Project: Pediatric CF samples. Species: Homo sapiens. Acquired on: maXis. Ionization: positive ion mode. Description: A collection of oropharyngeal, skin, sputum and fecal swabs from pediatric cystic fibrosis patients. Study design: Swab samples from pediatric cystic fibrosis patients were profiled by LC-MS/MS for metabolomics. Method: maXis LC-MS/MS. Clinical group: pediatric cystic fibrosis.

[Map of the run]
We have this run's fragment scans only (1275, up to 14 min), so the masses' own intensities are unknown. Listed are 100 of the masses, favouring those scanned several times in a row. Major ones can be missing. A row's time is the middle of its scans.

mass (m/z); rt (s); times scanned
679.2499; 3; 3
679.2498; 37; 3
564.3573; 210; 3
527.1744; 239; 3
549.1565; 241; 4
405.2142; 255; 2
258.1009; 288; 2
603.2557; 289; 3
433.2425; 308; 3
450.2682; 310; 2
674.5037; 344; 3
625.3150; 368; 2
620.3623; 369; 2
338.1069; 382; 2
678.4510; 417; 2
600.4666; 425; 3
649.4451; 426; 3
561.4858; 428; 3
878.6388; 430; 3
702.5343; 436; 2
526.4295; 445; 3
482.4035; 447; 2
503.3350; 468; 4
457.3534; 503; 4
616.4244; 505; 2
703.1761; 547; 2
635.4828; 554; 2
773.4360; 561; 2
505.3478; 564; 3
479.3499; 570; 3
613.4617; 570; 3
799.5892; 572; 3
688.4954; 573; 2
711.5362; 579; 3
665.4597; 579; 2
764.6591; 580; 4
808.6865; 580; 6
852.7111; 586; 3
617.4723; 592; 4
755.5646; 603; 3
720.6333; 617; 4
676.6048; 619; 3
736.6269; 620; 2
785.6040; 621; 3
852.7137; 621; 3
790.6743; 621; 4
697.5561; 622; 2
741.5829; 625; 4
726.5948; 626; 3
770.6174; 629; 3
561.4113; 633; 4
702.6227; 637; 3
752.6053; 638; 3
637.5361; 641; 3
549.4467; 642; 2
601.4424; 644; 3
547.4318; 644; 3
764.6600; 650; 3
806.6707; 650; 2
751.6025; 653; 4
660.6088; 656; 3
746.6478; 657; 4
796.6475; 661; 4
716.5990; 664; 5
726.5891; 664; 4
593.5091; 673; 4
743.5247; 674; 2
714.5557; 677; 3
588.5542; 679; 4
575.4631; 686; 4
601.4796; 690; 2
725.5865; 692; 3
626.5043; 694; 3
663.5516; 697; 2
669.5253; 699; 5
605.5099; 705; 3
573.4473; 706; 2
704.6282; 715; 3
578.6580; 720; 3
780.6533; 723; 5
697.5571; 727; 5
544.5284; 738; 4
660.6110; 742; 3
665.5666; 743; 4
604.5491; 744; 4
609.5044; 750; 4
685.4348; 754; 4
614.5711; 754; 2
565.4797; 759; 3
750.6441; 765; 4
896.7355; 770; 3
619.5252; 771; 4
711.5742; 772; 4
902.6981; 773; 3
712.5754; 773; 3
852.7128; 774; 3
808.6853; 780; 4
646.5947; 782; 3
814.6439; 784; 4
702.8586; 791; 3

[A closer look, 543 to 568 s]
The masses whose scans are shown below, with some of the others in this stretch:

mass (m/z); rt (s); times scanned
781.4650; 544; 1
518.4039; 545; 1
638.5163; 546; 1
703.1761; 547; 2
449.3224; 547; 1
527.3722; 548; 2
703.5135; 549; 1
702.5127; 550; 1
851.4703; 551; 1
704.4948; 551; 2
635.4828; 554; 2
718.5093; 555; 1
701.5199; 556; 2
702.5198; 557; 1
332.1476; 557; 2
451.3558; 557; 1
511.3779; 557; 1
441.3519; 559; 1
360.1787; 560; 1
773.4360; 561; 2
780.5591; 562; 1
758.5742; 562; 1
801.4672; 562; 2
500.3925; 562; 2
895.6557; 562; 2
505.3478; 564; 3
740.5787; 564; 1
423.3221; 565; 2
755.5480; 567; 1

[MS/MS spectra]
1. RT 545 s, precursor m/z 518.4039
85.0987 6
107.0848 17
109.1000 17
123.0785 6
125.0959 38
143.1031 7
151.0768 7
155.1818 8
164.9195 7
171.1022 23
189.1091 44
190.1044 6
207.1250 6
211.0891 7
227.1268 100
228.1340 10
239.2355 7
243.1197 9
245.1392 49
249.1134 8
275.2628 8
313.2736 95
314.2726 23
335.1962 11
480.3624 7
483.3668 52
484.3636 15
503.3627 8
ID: Composition C28H56NO7+; not identified further. Confidence 1.00. Likely class: Glycerolipids.
Fragment ions: 107.0848 C8H11+; 109.1000 C8H13+; 125.0959 C8H13O+; 227.1268 C12H19O4+; 239.2355 C16H31O+; 245.1392 C15H19NO2+•; 313.2736 C19H37O3+; 483.3668 C28H51O6+ loss of H2O + NH3; 484.3636 C27H50NO6+

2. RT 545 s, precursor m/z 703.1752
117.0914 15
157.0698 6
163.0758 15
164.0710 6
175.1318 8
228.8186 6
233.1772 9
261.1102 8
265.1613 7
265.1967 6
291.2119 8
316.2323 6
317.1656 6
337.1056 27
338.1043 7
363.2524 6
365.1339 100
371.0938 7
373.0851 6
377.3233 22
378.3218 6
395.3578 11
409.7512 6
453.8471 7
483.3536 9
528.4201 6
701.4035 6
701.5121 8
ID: Precursor ion composition C29H33F2N2O16+; no structure assigned.
Fragment ions: 117.0914 C6H13O2+; 175.1318 C9H19O3+; 261.1102 C15H17O4+; 265.1613 C13H23F2O3+; 338.1043 C13H18F2NO7+

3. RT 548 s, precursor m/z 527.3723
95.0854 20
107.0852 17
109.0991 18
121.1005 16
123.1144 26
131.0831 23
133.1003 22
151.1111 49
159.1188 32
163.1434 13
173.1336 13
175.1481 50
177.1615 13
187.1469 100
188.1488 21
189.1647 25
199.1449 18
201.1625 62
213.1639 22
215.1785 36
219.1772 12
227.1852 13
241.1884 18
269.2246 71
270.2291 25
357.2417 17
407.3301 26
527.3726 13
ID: Composition C33H51O5+; not identified further. Confidence 0.95. Likely class: Prenol lipids.
Fragment ions: 95.0854 C7H11+; 107.0852 C8H11+; 121.1005 C9H13+; 133.1003 C10H13+; 151.1111 C10H15O+; 175.1481 C13H19+; 187.1469 C14H19+; 201.1625 C15H21+; 213.1639 C16H21+; 215.1785 C16H23+; 269.2246 C20H29+; 357.2417 C23H33O3+; 407.3301 C29H43O+; 527.3726 C33H51O5+ precursor

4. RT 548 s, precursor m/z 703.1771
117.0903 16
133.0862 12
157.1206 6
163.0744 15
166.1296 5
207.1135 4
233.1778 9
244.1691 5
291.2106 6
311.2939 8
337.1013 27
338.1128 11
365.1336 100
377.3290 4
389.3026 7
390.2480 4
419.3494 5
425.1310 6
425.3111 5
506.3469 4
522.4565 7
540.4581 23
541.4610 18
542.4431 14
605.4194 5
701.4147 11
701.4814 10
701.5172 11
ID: Ion formula probably C38H32NaO12+. Confidence 0.58.
Fragment ions: 117.0903 C6H13O2+; 133.0862 C6H13O3+; 163.0744 C10H11O2+; 365.1336 C20H22NaO5+

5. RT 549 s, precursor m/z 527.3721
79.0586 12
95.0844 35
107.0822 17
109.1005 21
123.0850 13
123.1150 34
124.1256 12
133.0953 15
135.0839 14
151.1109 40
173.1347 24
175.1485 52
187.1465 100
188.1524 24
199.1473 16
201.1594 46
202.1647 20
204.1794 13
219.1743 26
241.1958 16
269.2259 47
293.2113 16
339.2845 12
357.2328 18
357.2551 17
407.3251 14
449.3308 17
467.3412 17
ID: Ion formula probably C33H51O5+. Some main peaks are unassigned, so the spectrum may be mixed.

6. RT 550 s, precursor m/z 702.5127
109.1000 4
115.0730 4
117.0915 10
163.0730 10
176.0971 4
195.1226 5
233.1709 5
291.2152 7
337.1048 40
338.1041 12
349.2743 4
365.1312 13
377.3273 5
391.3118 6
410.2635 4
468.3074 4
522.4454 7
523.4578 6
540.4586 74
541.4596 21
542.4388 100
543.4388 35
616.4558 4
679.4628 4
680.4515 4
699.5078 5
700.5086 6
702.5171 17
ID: Ion formula probably C38H72NO10+. Confidence 0.60.
Fragment ions: 109.1000 C8H13+; 117.0915 C6H13O2+; 195.1226 C8H19O5+; 291.2152 C15H31O5+; 540.4586 C32H62NO5+; 542.4388 C31H60NO6+; 543.4388 C35H59O4+; 702.5171 C38H72NO10+ precursor

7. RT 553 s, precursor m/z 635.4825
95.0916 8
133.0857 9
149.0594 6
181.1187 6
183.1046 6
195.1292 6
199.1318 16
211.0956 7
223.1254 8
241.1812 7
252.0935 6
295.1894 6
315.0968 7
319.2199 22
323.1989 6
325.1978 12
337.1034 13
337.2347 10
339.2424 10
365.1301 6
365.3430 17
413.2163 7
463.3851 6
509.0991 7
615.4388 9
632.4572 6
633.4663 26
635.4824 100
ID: Small ions: 133.0857 C6H13O3+. No confident formula. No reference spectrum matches.

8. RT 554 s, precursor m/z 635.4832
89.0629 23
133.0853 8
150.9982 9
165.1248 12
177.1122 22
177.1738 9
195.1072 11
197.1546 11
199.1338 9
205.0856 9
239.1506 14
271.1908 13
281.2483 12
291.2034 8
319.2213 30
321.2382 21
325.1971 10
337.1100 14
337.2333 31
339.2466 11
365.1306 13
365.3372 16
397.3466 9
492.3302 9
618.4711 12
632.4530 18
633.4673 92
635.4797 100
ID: No confident formula. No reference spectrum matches.

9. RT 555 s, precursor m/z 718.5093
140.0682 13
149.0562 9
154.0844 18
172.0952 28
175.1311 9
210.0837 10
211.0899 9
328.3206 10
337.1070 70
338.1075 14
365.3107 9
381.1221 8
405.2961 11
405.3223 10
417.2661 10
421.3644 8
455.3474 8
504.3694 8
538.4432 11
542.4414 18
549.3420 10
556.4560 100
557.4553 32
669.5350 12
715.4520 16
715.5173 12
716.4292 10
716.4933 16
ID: Ion formula probably C39H68N5O7+. Confidence 0.69.
Fragment ions: 140.0682 C5H8N4O+•; 149.0562 C4H9N2O4+; 154.0844 C6H10N4O+•; 328.3206 C20H42NO2+; 365.3107 C17H41N4O4+; 405.2961 C20H41N2O6+; 405.3223 C23H41N4O2+; 455.3474 C25H47N2O5+; 504.3694 C30H50NO5+; 549.3420 C29H47N3O7+•

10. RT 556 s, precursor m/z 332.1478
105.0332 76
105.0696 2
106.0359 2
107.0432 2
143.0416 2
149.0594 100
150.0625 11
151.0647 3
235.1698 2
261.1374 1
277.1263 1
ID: Likely Diethylene glycol dibenzoate, O=C(OCCOCCOC(=O)c1ccccc1)c1ccccc1 or a close isomer (C18H18O5, [M+NH4]+). Confidence 0.87.
Fragment ions: 105.0332 C7H5O+; 149.0594 C9H9O2+
Ranked candidates for C18H18O5 [M+NH4]+: Diethylene glycol dibenzoate, O=C(OCCOCCOC(=O)c1ccccc1)c1ccccc1, p=48%; other, p=52%

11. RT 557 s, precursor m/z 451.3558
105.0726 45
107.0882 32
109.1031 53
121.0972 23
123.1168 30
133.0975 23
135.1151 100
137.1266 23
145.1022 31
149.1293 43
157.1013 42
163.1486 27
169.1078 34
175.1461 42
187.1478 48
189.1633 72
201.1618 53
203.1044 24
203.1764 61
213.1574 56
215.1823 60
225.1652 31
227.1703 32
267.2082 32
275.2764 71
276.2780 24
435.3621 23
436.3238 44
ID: Composition C31H47O2+; not identified further. Some main peaks are unassigned, so the spectrum may be mixed.

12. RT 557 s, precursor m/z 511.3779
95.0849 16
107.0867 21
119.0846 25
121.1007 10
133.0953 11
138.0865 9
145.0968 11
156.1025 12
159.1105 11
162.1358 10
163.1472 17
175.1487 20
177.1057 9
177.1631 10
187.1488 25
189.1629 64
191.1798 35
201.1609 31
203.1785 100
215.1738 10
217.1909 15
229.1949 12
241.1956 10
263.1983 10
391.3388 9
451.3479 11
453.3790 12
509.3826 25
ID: Small ions: 163.1472 C12H19+, 145.0968 C6H13N2O2+, 121.1007 C9H13+, 119.0846 C9H11+, 95.0849 C7H11+. No confident formula. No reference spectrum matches.

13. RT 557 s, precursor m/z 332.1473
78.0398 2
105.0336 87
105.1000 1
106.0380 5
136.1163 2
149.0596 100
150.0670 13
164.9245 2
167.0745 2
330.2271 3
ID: Likely Diethylene glycol dibenzoate, O=C(OCCOCCOC(=O)c1ccccc1)c1ccccc1 or a close isomer (C18H18O5, [M+NH4]+). Confidence 0.87.
Fragment ions: 105.0336 C7H5O+; 149.0596 C9H9O2+; 150.0670 C9H10O2+•
Ranked candidates for C18H18O5 [M+NH4]+: Diethylene glycol dibenzoate, O=C(OCCOCCOC(=O)c1ccccc1)c1ccccc1, p=48%; other, p=52%

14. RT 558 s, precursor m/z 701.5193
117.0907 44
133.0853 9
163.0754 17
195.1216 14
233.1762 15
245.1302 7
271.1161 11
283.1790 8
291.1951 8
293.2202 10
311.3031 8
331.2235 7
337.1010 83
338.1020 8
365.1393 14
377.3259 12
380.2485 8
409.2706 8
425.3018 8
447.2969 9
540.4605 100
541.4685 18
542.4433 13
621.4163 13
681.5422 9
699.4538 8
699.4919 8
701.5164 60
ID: Small ions: 117.0907 C6H13O2+. Formula candidates: C38H74N2O7P+, score 0.13. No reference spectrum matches.

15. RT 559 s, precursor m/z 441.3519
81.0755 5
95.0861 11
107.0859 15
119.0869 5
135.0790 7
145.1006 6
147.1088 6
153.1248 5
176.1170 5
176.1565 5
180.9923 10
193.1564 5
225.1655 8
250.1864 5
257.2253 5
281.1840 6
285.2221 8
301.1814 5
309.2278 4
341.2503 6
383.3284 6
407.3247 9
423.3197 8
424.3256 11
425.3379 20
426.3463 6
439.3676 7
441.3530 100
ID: Losses from the precursor: NH3 to 424.3256. Small ions: 145.1006 C11H13+, 107.0859 C8H11+, 95.0861 C7H11+. No confident formula. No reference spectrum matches.

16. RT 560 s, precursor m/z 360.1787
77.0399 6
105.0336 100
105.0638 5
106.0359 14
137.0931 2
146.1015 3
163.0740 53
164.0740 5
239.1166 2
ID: Likely Di(propylene glycol) dibenzoate, CC(COCC(C)OC(=O)c1ccccc1)OC(=O)c1ccccc1 or a close isomer (C20H22O5, [M+NH4]+). Confidence 0.81. Likely class: Benzene and substituted derivatives.
Fragment ions: 105.0336 C7H5O+; 163.0740 C10H11O2+
Ranked candidates for C20H22O5 [M+NH4]+: Di(propylene glycol) dibenzoate, CC(COCC(C)OC(=O)c1ccccc1)OC(=O)c1ccccc1, p=31%; 2-(2-benzoyloxypropoxy)propyl benzoate, CC(COC(=O)c1ccccc1)OCC(C)OC(=O)c1ccccc1, p=14%; 2-(1-benzoyloxypropan-2-yloxy)propyl benzoate, CC(COC(=O)c1ccccc1)OC(C)COC(=O)c1ccccc1, p=6%; 3-(3-benzoyloxypropoxy)propyl benzoate, O=C(OCCCOCCCOC(=O)c1ccccc1)c1ccccc1, p=4%; other, p=45%

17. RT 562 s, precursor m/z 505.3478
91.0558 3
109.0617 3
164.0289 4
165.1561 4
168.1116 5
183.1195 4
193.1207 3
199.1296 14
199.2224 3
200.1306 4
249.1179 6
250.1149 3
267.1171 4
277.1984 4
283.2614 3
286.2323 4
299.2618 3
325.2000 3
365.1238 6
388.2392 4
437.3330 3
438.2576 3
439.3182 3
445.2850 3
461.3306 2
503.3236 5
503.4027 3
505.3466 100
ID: Ion formula probably C28H50NaO6+. A better scan would help confirm this.

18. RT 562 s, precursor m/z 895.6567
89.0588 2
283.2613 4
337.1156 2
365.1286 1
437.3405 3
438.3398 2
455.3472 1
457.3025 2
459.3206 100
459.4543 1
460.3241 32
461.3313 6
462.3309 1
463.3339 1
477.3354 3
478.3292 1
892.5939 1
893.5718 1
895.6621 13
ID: Ion formula probably C60H88NaO4+. Confidence 0.53.
Fragment ions: 459.3206 C30H44NaO2+; 895.6621 C60H88NaO4+ precursor

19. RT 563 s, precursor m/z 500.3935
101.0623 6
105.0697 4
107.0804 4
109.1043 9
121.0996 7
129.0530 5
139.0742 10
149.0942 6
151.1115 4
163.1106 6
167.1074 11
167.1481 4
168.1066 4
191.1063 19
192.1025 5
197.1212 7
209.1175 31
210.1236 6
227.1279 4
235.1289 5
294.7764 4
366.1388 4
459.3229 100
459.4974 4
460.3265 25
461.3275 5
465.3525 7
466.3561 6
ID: Ion formula probably C28H54NO6+. Another ion of the same compound would help confirm this. Some main peaks are unassigned, so the spectrum may be mixed.

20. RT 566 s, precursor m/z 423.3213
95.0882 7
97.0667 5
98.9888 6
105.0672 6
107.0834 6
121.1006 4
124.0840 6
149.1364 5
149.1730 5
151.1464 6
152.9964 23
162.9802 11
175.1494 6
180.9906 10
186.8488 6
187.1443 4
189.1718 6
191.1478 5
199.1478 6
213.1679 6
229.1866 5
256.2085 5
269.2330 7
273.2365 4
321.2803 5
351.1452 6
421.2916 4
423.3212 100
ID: Ion formula probably C27H44NaO2+. Another ion of the same compound would help confirm this.

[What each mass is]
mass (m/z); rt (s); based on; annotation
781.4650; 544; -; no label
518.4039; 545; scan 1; C28H56NO7+
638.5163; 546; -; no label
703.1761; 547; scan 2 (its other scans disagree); C29H33F2N2O16+
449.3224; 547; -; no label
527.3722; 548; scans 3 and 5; C33H51O5+
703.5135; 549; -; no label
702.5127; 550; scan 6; tentatively C38H72NO10+
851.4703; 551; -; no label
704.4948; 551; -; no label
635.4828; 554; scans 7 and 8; no label
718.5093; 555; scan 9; tentatively C39H68N5O7+
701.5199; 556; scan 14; no label
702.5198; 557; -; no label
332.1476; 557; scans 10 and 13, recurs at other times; likely Diethylene glycol dibenzoate or an isomer, C18H18O5 [M+NH4]+, usually a lab contaminant (perhaps background, or a peak's tail)
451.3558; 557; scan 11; probably C31H47O2+ (the spectrum may be mixed)
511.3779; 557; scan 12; no label
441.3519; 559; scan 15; no label
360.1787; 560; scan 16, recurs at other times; likely Di(propylene glycol) dibenzoate or an isomer, C20H22O5 [M+NH4]+, usually a lab contaminant (perhaps background, or a peak's tail)
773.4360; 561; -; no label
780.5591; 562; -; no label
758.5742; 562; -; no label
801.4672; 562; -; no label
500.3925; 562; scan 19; tentatively C28H54NO6+ (the spectrum may be mixed)
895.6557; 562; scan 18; tentatively C60H88NaO4+
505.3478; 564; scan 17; tentatively C28H50NaO6+
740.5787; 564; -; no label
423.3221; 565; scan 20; tentatively C27H44NaO2+
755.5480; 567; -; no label